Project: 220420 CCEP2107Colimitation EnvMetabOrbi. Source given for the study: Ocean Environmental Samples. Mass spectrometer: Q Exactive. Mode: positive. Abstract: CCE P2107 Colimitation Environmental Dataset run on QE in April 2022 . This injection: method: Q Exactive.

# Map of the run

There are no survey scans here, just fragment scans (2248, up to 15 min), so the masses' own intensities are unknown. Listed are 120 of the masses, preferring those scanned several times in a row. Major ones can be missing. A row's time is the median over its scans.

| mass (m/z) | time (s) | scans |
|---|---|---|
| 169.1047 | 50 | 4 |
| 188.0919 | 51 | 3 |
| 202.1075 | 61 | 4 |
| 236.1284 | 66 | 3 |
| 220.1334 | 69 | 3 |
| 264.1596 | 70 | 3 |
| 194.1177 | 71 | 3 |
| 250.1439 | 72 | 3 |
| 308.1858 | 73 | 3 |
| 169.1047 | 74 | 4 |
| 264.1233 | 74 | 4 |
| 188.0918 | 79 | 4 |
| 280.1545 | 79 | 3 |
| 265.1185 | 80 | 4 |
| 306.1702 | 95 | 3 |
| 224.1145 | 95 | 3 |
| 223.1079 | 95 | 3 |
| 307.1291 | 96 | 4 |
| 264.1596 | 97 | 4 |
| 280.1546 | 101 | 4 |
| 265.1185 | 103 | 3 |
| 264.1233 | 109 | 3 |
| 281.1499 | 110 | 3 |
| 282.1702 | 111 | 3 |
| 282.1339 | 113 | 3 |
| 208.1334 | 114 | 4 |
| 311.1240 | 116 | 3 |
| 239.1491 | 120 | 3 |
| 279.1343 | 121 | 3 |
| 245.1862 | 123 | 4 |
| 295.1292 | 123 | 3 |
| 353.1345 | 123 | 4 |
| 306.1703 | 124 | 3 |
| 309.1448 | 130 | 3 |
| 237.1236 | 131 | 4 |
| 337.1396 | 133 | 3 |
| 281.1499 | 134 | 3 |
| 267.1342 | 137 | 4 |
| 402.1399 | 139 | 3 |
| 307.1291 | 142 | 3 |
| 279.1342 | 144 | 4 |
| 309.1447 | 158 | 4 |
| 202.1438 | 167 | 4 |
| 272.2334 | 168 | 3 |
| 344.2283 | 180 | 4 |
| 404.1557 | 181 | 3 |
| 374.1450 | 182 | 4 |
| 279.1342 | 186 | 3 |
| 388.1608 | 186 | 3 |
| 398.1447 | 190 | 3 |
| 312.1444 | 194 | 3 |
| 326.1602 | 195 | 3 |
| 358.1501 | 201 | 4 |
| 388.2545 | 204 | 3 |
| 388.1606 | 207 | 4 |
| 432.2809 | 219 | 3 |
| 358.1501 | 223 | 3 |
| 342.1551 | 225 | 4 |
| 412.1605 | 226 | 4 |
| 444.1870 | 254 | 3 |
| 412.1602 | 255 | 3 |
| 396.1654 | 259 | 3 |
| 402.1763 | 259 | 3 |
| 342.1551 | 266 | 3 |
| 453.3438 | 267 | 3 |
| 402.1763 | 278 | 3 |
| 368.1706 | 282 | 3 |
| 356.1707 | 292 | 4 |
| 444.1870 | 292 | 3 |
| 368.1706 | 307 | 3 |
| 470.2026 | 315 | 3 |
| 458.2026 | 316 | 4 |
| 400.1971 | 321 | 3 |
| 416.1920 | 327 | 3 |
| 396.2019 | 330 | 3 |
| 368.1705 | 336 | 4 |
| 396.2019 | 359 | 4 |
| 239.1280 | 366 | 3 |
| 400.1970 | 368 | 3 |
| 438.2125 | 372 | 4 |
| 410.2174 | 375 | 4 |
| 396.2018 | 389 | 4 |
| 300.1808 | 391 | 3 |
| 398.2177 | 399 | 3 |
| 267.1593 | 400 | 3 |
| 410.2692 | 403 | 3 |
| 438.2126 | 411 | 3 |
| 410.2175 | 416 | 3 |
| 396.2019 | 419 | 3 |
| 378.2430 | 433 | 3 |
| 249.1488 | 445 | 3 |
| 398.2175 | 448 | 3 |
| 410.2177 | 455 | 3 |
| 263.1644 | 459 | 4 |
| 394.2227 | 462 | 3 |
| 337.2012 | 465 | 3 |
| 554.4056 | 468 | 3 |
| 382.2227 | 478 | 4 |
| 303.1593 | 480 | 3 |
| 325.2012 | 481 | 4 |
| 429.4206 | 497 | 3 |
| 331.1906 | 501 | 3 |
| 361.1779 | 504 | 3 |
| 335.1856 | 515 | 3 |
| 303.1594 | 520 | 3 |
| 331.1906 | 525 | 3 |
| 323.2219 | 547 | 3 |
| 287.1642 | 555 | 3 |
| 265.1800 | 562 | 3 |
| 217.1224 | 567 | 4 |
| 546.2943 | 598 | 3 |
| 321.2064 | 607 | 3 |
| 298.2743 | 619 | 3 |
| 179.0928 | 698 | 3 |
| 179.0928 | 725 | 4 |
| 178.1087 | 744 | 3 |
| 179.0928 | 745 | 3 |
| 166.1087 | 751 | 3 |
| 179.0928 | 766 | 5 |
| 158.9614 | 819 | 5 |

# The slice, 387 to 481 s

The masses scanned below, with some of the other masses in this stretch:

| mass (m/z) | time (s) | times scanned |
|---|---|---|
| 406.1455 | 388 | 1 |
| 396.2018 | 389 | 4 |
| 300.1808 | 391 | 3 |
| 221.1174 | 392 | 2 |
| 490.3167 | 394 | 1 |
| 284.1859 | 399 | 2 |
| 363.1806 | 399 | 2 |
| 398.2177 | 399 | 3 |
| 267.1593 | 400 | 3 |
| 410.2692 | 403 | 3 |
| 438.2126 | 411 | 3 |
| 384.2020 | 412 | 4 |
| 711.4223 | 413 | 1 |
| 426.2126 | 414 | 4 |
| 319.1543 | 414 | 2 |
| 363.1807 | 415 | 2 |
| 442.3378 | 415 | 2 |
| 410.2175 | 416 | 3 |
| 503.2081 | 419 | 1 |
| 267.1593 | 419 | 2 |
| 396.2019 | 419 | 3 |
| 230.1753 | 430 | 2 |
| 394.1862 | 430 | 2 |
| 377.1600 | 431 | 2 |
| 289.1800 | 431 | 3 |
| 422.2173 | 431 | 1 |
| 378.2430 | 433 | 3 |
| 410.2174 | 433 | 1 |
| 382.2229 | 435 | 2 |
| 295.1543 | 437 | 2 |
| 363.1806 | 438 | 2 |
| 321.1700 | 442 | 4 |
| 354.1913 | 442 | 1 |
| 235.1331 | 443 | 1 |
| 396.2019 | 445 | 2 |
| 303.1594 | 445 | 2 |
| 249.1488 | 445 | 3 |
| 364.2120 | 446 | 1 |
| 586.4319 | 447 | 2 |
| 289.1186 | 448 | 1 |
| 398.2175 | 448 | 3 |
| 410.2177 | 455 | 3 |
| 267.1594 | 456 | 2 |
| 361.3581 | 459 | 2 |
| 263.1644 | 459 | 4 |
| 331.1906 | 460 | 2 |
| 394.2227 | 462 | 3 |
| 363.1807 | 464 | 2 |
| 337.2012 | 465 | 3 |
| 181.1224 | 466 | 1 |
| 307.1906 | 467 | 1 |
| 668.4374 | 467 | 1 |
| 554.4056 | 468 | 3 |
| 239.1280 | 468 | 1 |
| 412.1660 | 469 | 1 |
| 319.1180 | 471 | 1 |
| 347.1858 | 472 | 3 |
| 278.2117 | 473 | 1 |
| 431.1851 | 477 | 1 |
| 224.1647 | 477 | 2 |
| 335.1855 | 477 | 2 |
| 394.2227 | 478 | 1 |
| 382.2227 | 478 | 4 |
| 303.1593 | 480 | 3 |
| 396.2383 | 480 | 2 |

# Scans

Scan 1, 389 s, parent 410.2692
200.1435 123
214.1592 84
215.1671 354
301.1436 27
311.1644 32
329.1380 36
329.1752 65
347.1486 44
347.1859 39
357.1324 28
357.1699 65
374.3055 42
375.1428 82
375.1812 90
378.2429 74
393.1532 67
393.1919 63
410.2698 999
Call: [M+H]+ of C26H35NO3; a weak lead is COC(=O)C=C1CCC2C3CC=C4C=C(N5CCCC5)CCC4(C)C3C(=O)CC12C or something close to it.
Chance of each structure for C26H35NO3 [M+H]+: COC(=O)C=C1CCC2C3CC=C4C=C(N5CCCC5)CCC4(C)C3C(=O)CC12C: 16%; not listed: 84%
Peak formulas, by exact mass: 410.2698: C26H36NO3+ (precursor); 378.2429: C25H32NO2+ loss of CH4O; 311.1644: C20H23O3+ loss of C6H13N; 215.1671: C15H21N+•; 214.1592: C15H20N+; 200.1435: C14H18N+

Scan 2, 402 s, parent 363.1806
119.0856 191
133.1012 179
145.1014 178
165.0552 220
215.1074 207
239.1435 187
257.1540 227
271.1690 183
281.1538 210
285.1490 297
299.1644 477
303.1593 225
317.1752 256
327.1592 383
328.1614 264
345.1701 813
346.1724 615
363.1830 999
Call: Precursor loses H2O to 345.1701, 2 H2O to 327.1592, CH2O2 to 317.1752, CH2O2 + H2O to 299.1644. By mass alone: 119.0856 C9H11+.

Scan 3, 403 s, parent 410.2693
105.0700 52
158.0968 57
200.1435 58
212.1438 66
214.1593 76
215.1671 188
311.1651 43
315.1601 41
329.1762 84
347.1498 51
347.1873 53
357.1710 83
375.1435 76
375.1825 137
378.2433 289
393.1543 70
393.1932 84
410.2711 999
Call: [M+H]+ of C26H35NO3; a weak lead is COC(=O)C=C1CCC2C3CC=C4C=C(N5CCCC5)CCC4(C)C3C(=O)CC12C or something close to it.
Chance of each structure for C26H35NO3 [M+H]+: COC(=O)C=C1CCC2C3CC=C4C=C(N5CCCC5)CCC4(C)C3C(=O)CC12C: 16%; not listed: 84%
Peak formulas, by exact mass: 410.2711: C26H36NO3+ (precursor); 378.2433: C25H32NO2+ loss of CH4O; 311.1651: C20H23O3+ loss of C6H13N; 215.1671: C15H21N+•; 214.1593: C15H20N+; 212.1438: C15H18N+; 200.1435: C14H18N+; 158.0968: C11H12N+; 105.0700: C8H9+

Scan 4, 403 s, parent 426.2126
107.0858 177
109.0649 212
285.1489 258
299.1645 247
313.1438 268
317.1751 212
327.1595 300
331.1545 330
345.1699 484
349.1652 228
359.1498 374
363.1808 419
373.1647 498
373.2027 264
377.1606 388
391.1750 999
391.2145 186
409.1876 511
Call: C21H32NO8+; most likely C21H28O8 as [M+NH4]+. No structure assigned. This scan alone may not settle the call.
Peak formulas, by exact mass: 391.1750: C21H27O7+ loss of H2O + NH3; 377.1606: C20H25O7+; 373.1647: C21H25O6+ loss of 2 H2O + NH3; 363.1808: C20H27O6+ loss of CH5NO2; 359.1498: C20H23O6+; 349.1652: C19H25O6+ loss of C2H7NO2; 345.1699: C20H25O5+; 331.1545: C19H23O5+; 327.1595: C20H23O4+; 317.1751: C19H25O4+; 313.1438: C19H21O4+; 299.1645: C19H23O3+; 285.1489: C18H21O3+; 109.0649: C7H9O+; 107.0858: C8H11+

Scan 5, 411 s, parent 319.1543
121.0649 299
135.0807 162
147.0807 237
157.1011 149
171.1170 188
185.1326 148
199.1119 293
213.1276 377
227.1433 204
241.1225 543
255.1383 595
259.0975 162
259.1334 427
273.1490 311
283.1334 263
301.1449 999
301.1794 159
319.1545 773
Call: The ion is C18H23O5+. May be an in-source fragment.
Peak formulas, by exact mass: 319.1545: C18H23O5+ (precursor); 283.1334: C18H19O3+ loss of 2 H2O; 273.1490: C17H21O3+ loss of CH2O2; 259.1334: C16H19O3+ loss of C2H4O2; 259.0975: C15H15O4+ loss of C3H8O; 255.1383: C17H19O2+ loss of CH2O2 + H2O; 241.1225: C16H17O2+ loss of C2H6O3; 227.1433: C16H19O+ loss of C2H4O4; 213.1276: C15H17O+; 199.1119: C14H15O+; 185.1326: C14H17+; 171.1170: C13H15+; 157.1011: C12H13+; 147.0807: C10H11O+; 135.0807: C9H11O+; 121.0649: C8H9O+

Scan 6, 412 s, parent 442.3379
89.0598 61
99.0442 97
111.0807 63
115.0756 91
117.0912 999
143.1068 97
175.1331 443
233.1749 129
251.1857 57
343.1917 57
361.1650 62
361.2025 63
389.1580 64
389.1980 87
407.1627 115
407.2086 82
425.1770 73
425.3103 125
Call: [M+NH4]+ of C21H44O8; a weak lead is PPG (7), CC(O)COC(C)COC(C)COC(C)COC(C)COC(C)COC(C)CO or something close to it. This scan alone may not settle the call.
Chance of each structure for C21H44O8 [M+NH4]+: PPG (7), CC(O)COC(C)COC(C)COC(C)COC(C)COC(C)COC(C)CO: 7%; OCCCOCCCOCCCOCCCOCCCOCCCOCCCO: 3%; not listed: 90%
Peak formulas, by exact mass: 425.3103: C21H45O8+ loss of NH3; 251.1857: C12H27O5+; 233.1749: C12H25O4+; 175.1331: C9H19O3+; 143.1068: C8H15O2+; 117.0912: C6H13O2+; 115.0756: C6H11O2+; 111.0807: C7H11O+; 99.0442: C5H7O2+; 89.0598: C4H9O2+

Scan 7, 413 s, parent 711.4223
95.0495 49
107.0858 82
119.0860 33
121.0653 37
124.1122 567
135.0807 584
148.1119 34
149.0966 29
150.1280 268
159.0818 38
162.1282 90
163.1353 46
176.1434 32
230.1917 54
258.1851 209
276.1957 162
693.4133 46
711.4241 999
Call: Candidate ion formulas, none certain: C40H59N2O9+ 0.65. Top candidate: [M+H]+ of C40H58N2O9. If C40H59N2O9+: peaks explained: 693.4133 C40H57N2O8+, 276.1957 C17H26NO2+, 258.1851 C17H24NO+, 176.1434 C12H18N+, 162.1282 C11H16N+, 150.1280 C10H16N+, 149.0966 C10H13O+, 148.1119 C10H14N+, 135.0807 C9H11O+, 124.1122 C8H14N+, 121.0653 C8H9O+, 119.0860 C9H11+, 107.0858 C8H11+, 95.0495 C6H7O+.

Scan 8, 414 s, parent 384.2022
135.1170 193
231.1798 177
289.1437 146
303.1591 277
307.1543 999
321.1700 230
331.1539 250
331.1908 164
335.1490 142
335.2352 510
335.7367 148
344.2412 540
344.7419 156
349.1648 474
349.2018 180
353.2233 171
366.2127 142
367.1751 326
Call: C19H30NO7+; most likely C19H26O7 as [M+NH4]+. No structure assigned.
Peak formulas, by exact mass: 367.1751: C19H27O7+ loss of NH3; 349.1648: C19H25O6+ loss of H2O + NH3; 335.1490: C18H23O6+; 331.1539: C19H23O5+ loss of 2 H2O + NH3; 321.1700: C18H25O5+ loss of CH5NO2; 307.1543: C17H23O5+ loss of C2H7NO2; 303.1591: C18H23O4+; 289.1437: C17H21O4+; 135.1170: C10H15+

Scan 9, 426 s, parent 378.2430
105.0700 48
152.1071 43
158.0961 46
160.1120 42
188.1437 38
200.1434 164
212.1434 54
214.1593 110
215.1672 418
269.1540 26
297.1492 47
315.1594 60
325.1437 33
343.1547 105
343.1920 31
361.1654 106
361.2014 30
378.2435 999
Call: Ion formula probably C25H32NO2+.
Peak formulas, by exact mass: 378.2435: C25H32NO2+ (precursor); 269.1540: C18H21O2+; 215.1672: C15H21N+•; 214.1593: C15H20N+; 212.1434: C15H18N+; 200.1434: C14H18N+; 188.1437: C13H18N+; 160.1120: C11H14N+; 158.0961: C11H12N+; 152.1071: C9H14NO+; 105.0700: C8H9+

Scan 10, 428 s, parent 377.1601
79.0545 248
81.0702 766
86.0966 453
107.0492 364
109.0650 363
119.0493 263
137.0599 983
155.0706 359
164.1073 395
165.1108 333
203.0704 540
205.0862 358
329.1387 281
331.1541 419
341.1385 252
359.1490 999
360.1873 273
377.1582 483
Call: Precursor loses H2O to 359.1490, 2 H2O to 341.1385, CH2O2 to 331.1541. By mass alone: 164.1073 C10H14NO+, 155.0706 C8H11O3+, 137.0599 C8H9O2+, 109.0650 C7H9O+, 107.0492 C7H7O+, 86.0966 C5H12N+, 81.0702 C6H9+, 79.0545 C6H7+.

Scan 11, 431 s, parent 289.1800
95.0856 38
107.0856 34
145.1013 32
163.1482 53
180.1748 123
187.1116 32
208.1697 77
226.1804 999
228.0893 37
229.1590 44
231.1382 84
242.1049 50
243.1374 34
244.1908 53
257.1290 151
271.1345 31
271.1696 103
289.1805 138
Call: Ion formula probably C18H25O3+. Much of the strong signal is not assigned to this ion.

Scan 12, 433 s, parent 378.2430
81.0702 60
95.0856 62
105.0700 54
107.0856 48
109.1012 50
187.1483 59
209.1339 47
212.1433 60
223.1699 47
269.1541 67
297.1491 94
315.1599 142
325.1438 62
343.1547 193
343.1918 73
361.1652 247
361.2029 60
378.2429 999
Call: Ion formula probably C25H32NO2+. This scan alone may not settle the call.
Peak formulas, by exact mass: 378.2429: C25H32NO2+ (precursor); 269.1541: C18H21O2+; 223.1699: C14H23O2+; 212.1433: C15H18N+; 187.1483: C14H19+; 109.1012: C8H13+; 107.0856: C8H11+; 105.0700: C8H9+; 95.0856: C7H11+; 81.0702: C6H9+

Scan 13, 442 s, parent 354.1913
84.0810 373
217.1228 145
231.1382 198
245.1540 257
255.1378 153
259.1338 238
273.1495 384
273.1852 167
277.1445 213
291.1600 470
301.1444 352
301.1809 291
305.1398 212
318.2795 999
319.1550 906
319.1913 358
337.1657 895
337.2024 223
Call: The ion is C18H28NO6+.
Peak formulas, by exact mass: 337.1657: C18H25O6+ loss of NH3; 319.1550: C18H23O5+ loss of H2O + NH3; 301.1444: C18H21O4+ loss of 2 H2O + NH3; 291.1600: C17H23O4+ loss of CH5NO2; 277.1445: C16H21O4+ loss of C2H7NO2; 273.1495: C17H21O3+; 259.1338: C16H19O3+; 255.1378: C17H19O2+; 245.1540: C16H21O2+; 231.1382: C15H19O2+; 217.1228: C14H17O2+

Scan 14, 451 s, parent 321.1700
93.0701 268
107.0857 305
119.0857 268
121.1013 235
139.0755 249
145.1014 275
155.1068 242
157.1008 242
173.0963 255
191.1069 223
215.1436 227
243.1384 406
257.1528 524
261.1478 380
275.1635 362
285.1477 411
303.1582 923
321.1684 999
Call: C18H25O5+; most likely C18H24O5 as [M+H]+. No structure assigned.
Peak formulas, by exact mass: 321.1684: C18H25O5+ (precursor); 243.1384: C16H19O2+ loss of C2H6O3; 215.1436: C15H19O+; 191.1069: C12H15O2+; 173.0963: C12H13O+; 157.1008: C12H13+; 155.1068: C9H15O2+; 139.0755: C8H11O2+; 121.1013: C9H13+; 119.0857: C9H11+; 107.0857: C8H11+; 93.0701: C7H9+

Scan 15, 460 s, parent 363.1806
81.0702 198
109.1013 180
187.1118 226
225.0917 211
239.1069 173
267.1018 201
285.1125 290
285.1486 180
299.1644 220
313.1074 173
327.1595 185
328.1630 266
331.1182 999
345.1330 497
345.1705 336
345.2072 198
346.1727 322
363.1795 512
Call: C20H27O6+; most likely C20H26O6 as [M+H]+. No structure assigned.
Peak formulas, by exact mass: 363.1795: C20H27O6+ (precursor); 345.1705: C20H25O5+ loss of H2O; 327.1595: C20H23O4+ loss of 2 H2O; 299.1644: C19H23O3+ loss of CH2O2 + H2O; 285.1486: C18H21O3+ loss of C2H6O3; 285.1125: C17H17O4+; 267.1018: C17H15O3+; 187.1118: C13H15O+; 109.1013: C8H13+; 81.0702: C6H9+

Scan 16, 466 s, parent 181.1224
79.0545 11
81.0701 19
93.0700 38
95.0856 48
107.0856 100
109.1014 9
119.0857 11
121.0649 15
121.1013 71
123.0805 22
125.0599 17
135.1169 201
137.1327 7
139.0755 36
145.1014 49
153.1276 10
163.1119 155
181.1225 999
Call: Dihydroactinidiolide, C11H16O2, [M+H]+, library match (level 2). SMILES CC1(C)CCCC2(C)OC(=O)C=C12 Isomers are not excluded.
Peak formulas, by exact mass: 181.1225: C11H17O2+ (precursor); 163.1119: C11H15O+ loss of H2O; 153.1276: C10H17O+ loss of CO; 139.0755: C8H11O2+ loss of C3H6; 137.1327: C10H17+ loss of CO2; 135.1169: C10H15+ loss of CH2O2; 125.0599: C7H9O2+ loss of C4H8; 123.0805: C8H11O+ loss of C3H6O; 121.1013: C9H13+ loss of C2H4O2; 121.0649: C8H9O+ loss of C3H8O; 119.0857: C9H11+ loss of C2H6O2; 109.1014: C8H13+ loss of C3H4O2; 107.0856: C8H11+ loss of C3H6O2; 95.0856: C7H11+ loss of C4H6O2; 93.0700: C7H9+ loss of C4H8O2; 81.0701: C6H9+; 79.0545: C6H7+

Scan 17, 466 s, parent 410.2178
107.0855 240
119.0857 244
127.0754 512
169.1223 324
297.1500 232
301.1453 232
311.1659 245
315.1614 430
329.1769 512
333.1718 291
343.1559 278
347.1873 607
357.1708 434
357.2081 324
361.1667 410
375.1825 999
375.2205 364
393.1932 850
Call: C21H32NO7+; most likely C21H28O7 as [M+NH4]+. No structure assigned.

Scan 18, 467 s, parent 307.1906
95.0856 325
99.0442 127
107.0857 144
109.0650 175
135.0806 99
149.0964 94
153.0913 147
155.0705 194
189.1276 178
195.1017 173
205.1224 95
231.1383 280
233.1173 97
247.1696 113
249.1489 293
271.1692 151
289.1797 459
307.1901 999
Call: The ion is C18H27O4+.
Peak formulas, by exact mass: 307.1901: C18H27O4+ (precursor); 289.1797: C18H25O3+ loss of H2O; 271.1692: C18H23O2+ loss of 2 H2O; 249.1489: C15H21O3+ loss of C3H6O; 247.1696: C16H23O2+ loss of C2H4O2; 233.1173: C14H17O3+ loss of C4H10O; 231.1383: C15H19O2+ loss of C3H8O2; 205.1224: C13H17O2+; 195.1017: C11H15O3+; 189.1276: C13H17O+; 155.0705: C8H11O3+; 153.0913: C9H13O2+; 149.0964: C10H13O+; 135.0806: C9H11O+; 109.0650: C7H9O+; 107.0857: C8H11+; 99.0442: C5H7O2+; 95.0856: C7H11+

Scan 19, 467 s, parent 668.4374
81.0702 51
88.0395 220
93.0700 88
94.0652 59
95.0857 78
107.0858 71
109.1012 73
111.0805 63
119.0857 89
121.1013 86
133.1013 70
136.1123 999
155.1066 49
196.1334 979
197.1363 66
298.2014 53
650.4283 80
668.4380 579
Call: The ion is C36H62NO10+.
Peak formulas, by exact mass: 668.4380: C36H62NO10+ (precursor); 650.4283: C36H60NO9+ loss of H2O; 298.2014: C16H28NO4+; 196.1334: C11H18NO2+; 155.1066: C9H15O2+; 136.1123: C9H14N+; 121.1013: C9H13+; 119.0857: C9H11+; 111.0805: C7H11O+; 109.1012: C8H13+; 107.0858: C8H11+; 95.0857: C7H11+; 94.0652: C6H8N+; 93.0700: C7H9+; 88.0395: C3H6NO2+; 81.0702: C6H9+

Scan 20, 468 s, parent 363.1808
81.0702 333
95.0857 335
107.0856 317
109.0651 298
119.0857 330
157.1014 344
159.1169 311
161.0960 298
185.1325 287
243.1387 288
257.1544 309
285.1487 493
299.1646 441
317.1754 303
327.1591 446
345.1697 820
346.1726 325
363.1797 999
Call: The ion is C20H27O6+.
Peak formulas, by exact mass: 363.1797: C20H27O6+ (precursor); 345.1697: C20H25O5+ loss of H2O; 327.1591: C20H23O4+ loss of 2 H2O; 317.1754: C19H25O4+ loss of CH2O2; 299.1646: C19H23O3+ loss of CH2O2 + H2O; 285.1487: C18H21O3+ loss of C2H6O3; 257.1544: C17H21O2+; 243.1387: C16H19O2+; 185.1325: C14H17+; 161.0960: C11H13O+; 159.1169: C12H15+; 157.1014: C12H13+; 119.0857: C9H11+; 109.0651: C7H9O+; 107.0856: C8H11+; 95.0857: C7H11+; 81.0702: C6H9+

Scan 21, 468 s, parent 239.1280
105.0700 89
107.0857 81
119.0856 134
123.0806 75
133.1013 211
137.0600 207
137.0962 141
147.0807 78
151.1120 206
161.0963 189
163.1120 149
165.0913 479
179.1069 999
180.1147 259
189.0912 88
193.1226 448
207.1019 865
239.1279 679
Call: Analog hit: Methyl jasmonate | CCC=CCC1C(=O)CCC1CC(=O)OC | [M+H]+ | delta +13.9793 | +O -H2. So [M+H]+ of C13H18O4. The scaffold is a hypothesis.
Peak formulas, by exact mass: 239.1279: C13H19O4+ (precursor); 207.1019: C12H15O3+ loss of CH4O; 193.1226: C12H17O2+ loss of CH2O2; 189.0912: C12H13O2+; 179.1069: C11H15O2+ loss of C2H4O2; 165.0913: C10H13O2+ loss of C3H6O2; 163.1120: C11H15O+ loss of C2H4O3; 161.0963: C11H13O+ loss of C2H6O3; 151.1120: C10H15O+ loss of C3H4O3; 147.0807: C10H11O+ loss of C3H8O3; 137.0962: C9H13O+; 137.0600: C8H9O2+; 123.0806: C8H11O+; 119.0856: C9H11+; 107.0857: C8H11+; 105.0700: C8H9+

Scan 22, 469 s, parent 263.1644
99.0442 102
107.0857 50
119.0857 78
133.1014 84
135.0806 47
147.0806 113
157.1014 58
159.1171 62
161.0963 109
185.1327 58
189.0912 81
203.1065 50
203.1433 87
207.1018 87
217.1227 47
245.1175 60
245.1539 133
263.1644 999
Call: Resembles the [M+H-H2O]+ spectrum of artemisinin (CC1CCC2C(C)C(=O)OC3OC4(C)CCC1C32OO4, m/z 265.1434); the precursor differs by +CH2 -O. That gives C16H23O3+. The scaffold is a hypothesis.
Peak formulas, by exact mass: 263.1644: C16H23O3+ (precursor); 245.1539: C16H21O2+ loss of H2O; 207.1018: C12H15O3+ loss of C4H8; 203.1433: C14H19O+ loss of C2H4O2; 189.0912: C12H13O2+ loss of C4H10O; 185.1327: C14H17+ loss of C2H6O3; 161.0963: C11H13O+; 159.1171: C12H15+; 157.1014: C12H13+; 147.0806: C10H11O+; 135.0806: C9H11O+; 119.0857: C9H11+; 107.0857: C8H11+; 99.0442: C5H7O2+

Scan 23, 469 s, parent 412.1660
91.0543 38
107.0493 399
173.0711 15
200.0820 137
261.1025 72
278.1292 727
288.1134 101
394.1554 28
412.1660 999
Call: Level 2: Coelenteramide | C25H21N3O3 | [M+H]+ | O=C(Cc1ccc(O)cc1)Nc1ncc(-c2ccc(O)cc2)nc1Cc1ccccc1.
Peak formulas, by exact mass: 412.1660: C25H22N3O3+ (precursor); 394.1554: C25H20N3O2+ loss of H2O; 288.1134: C18H14N3O+; 278.1292: C17H16N3O+ from *Nc1ncc(-c2ccc(O)cc2)nc1Cc1ccccc1; 261.1025: C17H13N2O+ from *c1ncc(-c2ccc(O)cc2)nc1Cc1ccccc1; 200.0820: C11H10N3O+; 107.0493: C7H7O+ hydroxybenzyl; 91.0543: C7H7+ benzyl/tropylium

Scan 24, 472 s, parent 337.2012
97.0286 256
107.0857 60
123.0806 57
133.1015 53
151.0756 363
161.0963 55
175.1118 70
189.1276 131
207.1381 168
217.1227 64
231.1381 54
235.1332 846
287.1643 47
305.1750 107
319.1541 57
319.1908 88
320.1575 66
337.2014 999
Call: The ion is C19H29O5+.
Peak formulas, by exact mass: 337.2014: C19H29O5+ (precursor); 319.1908: C19H27O4+ loss of H2O; 305.1750: C18H25O4+ loss of CH4O; 287.1643: C18H23O3+; 235.1332: C14H19O3+; 231.1381: C15H19O2+; 217.1227: C14H17O2+; 207.1381: C13H19O2+; 189.1276: C13H17O+; 175.1118: C12H15O+; 161.0963: C11H13O+; 151.0756: C9H11O2+; 123.0806: C8H11O+; 107.0857: C8H11+; 97.0286: C5H5O2+

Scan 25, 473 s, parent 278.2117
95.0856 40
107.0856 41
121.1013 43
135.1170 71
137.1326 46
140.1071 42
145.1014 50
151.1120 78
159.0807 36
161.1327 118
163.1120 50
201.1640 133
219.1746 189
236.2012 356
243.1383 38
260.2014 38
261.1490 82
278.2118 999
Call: C17H28NO2+; most likely C17H27NO2 as [M+H]+. No structure assigned.
Peak formulas, by exact mass: 278.2118: C17H28NO2+ (precursor); 260.2014: C17H26NO+ loss of H2O; 236.2012: C15H26NO+ loss of C2H2O; 219.1746: C15H23O+ loss of C2H5NO; 201.1640: C15H21+ loss of C2H7NO2; 163.1120: C11H15O+; 161.1327: C12H17+; 151.1120: C10H15O+; 140.1071: C8H14NO+; 137.1326: C10H17+; 135.1170: C10H15+; 121.1013: C9H13+; 107.0856: C8H11+; 95.0856: C7H11+

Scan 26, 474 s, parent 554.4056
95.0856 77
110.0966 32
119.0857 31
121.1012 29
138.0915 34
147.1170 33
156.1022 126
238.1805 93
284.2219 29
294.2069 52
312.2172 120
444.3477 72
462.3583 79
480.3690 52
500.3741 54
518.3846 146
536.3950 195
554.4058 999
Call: C31H56NO7+; most likely C31H55NO7 as [M+H]+. No structure assigned.
Peak formulas, by exact mass: 554.4058: C31H56NO7+ (precursor); 536.3950: C31H54NO6+ loss of H2O; 518.3846: C31H52NO5+ loss of 2 H2O; 500.3741: C31H50NO4+ loss of 3 H2O; 480.3690: C28H50NO5+ loss of C3H6O2; 462.3583: C28H48NO4+ loss of C3H8O3; 444.3477: C28H46NO3+; 312.2172: C17H30NO4+; 294.2069: C17H28NO3+; 284.2219: C16H30NO3+; 238.1805: C14H24NO2+; 156.1022: C8H14NO2+; 147.1170: C11H15+; 138.0915: C8H12NO+; 121.1012: C9H13+; 119.0857: C9H11+; 110.0966: C7H12N+; 95.0856: C7H11+

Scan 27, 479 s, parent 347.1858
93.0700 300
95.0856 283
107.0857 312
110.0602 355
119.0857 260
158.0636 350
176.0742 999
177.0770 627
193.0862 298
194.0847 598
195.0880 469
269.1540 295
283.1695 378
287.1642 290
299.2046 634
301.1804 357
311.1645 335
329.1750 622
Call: Precursor loses H2O to 329.1750, 2 H2O to 311.1645, CH2O2 to 301.1804, CH2O2 + H2O to 283.1695. By mass alone: 119.0857 C9H11+, 110.0602 C6H8NO+, 107.0857 C8H11+, 95.0856 C7H11+, 93.0700 C7H9+.

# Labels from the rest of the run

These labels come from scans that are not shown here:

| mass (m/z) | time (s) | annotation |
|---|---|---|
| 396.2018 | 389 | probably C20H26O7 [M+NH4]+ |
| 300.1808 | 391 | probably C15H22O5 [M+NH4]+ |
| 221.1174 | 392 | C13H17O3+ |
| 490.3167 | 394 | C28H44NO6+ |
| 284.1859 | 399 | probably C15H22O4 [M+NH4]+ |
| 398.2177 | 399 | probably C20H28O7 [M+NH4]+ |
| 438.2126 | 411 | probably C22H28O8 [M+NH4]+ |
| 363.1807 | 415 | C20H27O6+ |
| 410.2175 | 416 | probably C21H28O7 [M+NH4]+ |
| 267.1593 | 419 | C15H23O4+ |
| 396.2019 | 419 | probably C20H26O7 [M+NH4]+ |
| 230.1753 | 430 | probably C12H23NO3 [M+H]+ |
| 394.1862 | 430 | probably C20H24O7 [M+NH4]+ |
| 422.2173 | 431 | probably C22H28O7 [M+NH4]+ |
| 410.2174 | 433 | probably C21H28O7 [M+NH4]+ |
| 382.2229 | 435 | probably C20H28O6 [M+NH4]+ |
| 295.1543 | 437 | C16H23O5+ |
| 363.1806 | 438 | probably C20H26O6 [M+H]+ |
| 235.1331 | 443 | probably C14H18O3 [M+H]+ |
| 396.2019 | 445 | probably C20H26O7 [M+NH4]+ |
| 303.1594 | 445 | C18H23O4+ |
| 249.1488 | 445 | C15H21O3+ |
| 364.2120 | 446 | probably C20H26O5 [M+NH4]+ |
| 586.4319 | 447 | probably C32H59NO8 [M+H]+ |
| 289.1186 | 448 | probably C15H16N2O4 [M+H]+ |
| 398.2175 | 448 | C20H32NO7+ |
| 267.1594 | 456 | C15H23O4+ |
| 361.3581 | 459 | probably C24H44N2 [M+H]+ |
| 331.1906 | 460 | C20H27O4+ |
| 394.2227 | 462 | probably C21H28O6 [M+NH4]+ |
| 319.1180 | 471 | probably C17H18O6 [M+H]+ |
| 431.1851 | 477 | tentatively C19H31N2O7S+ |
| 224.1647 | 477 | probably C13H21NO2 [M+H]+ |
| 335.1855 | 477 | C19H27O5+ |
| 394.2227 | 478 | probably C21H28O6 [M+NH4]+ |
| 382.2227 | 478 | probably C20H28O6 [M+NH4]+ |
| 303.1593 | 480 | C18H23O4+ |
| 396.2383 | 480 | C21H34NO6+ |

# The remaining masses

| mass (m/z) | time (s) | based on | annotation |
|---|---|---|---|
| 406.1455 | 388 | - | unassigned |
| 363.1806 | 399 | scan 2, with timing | probably [M+H-H2O]+ of the molecule that gives 398.2177 (C20H28O7) |
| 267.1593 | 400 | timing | probably [M+H]+ of the molecule that gives 284.1859 (C15H22O4) |
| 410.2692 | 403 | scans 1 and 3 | tentatively COC(=O)C=C1CCC2C3CC=C4C=C(N5CCCC5)CCC4(C)C3C(=O)CC12C or an isomer, C26H35NO3 [M+H]+ |
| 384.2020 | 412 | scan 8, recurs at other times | probably C19H26O7 [M+NH4]+ (perhaps background, or a peak's tail) |
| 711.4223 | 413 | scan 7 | unassigned |
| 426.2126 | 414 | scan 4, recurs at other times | probably C21H28O8 [M+NH4]+ (perhaps background, or a peak's tail) |
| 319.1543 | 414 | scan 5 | C18H23O5+ |
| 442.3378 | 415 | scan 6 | tentatively PPG (7) or an isomer, C21H44O8 [M+NH4]+, usually a lab contaminant |
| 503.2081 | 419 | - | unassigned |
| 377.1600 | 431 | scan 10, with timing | probably [M+H]+ of the molecule that gives 394.1862 (C20H24O7) |
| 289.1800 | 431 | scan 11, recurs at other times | tentatively C18H25O3+ (the spectrum may be mixed) (perhaps background, or a peak's tail) |
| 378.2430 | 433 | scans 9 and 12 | tentatively C25H32NO2+ |
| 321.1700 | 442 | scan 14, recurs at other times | probably C18H24O5 [M+H]+ (perhaps background, or a peak's tail) |
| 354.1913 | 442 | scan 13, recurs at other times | C18H28NO6+ (perhaps background, or a peak's tail) |
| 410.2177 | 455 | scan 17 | probably C21H28O7 [M+NH4]+ |
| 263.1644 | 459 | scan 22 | C16H23O3+ |
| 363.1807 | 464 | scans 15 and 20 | probably C20H26O6 [M+H]+ |
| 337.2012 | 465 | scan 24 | C19H29O5+ |
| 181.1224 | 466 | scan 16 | putatively Dihydroactinidiolide, C11H16O2 [M+H]+ |
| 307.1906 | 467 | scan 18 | C18H27O4+ |
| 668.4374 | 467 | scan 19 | C36H62NO10+ |
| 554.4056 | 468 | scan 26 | probably C31H55NO7 [M+H]+ |
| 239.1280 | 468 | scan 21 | probably C13H18O4 [M+H]+ |
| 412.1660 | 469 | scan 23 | putatively Coelenteramide, C25H21N3O3 [M+H]+ |
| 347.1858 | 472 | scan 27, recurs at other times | unassigned (perhaps background, or a peak's tail) |
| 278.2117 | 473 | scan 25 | probably C17H27NO2 [M+H]+ |

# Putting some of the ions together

- At 399 s, 2 masses probably come from one molecule, C15H22O4: 284.1859 [M+NH4]+ and 267.1593 [M+H]+.
- At 399 s, 2 masses probably come from one molecule, C20H28O7: 398.2177 [M+NH4]+ and 363.1806 [M+H-H2O]+.
- At 430 s, 2 masses probably come from one molecule, C20H24O7: 394.1862 [M+NH4]+ and 377.1600 [M+H]+.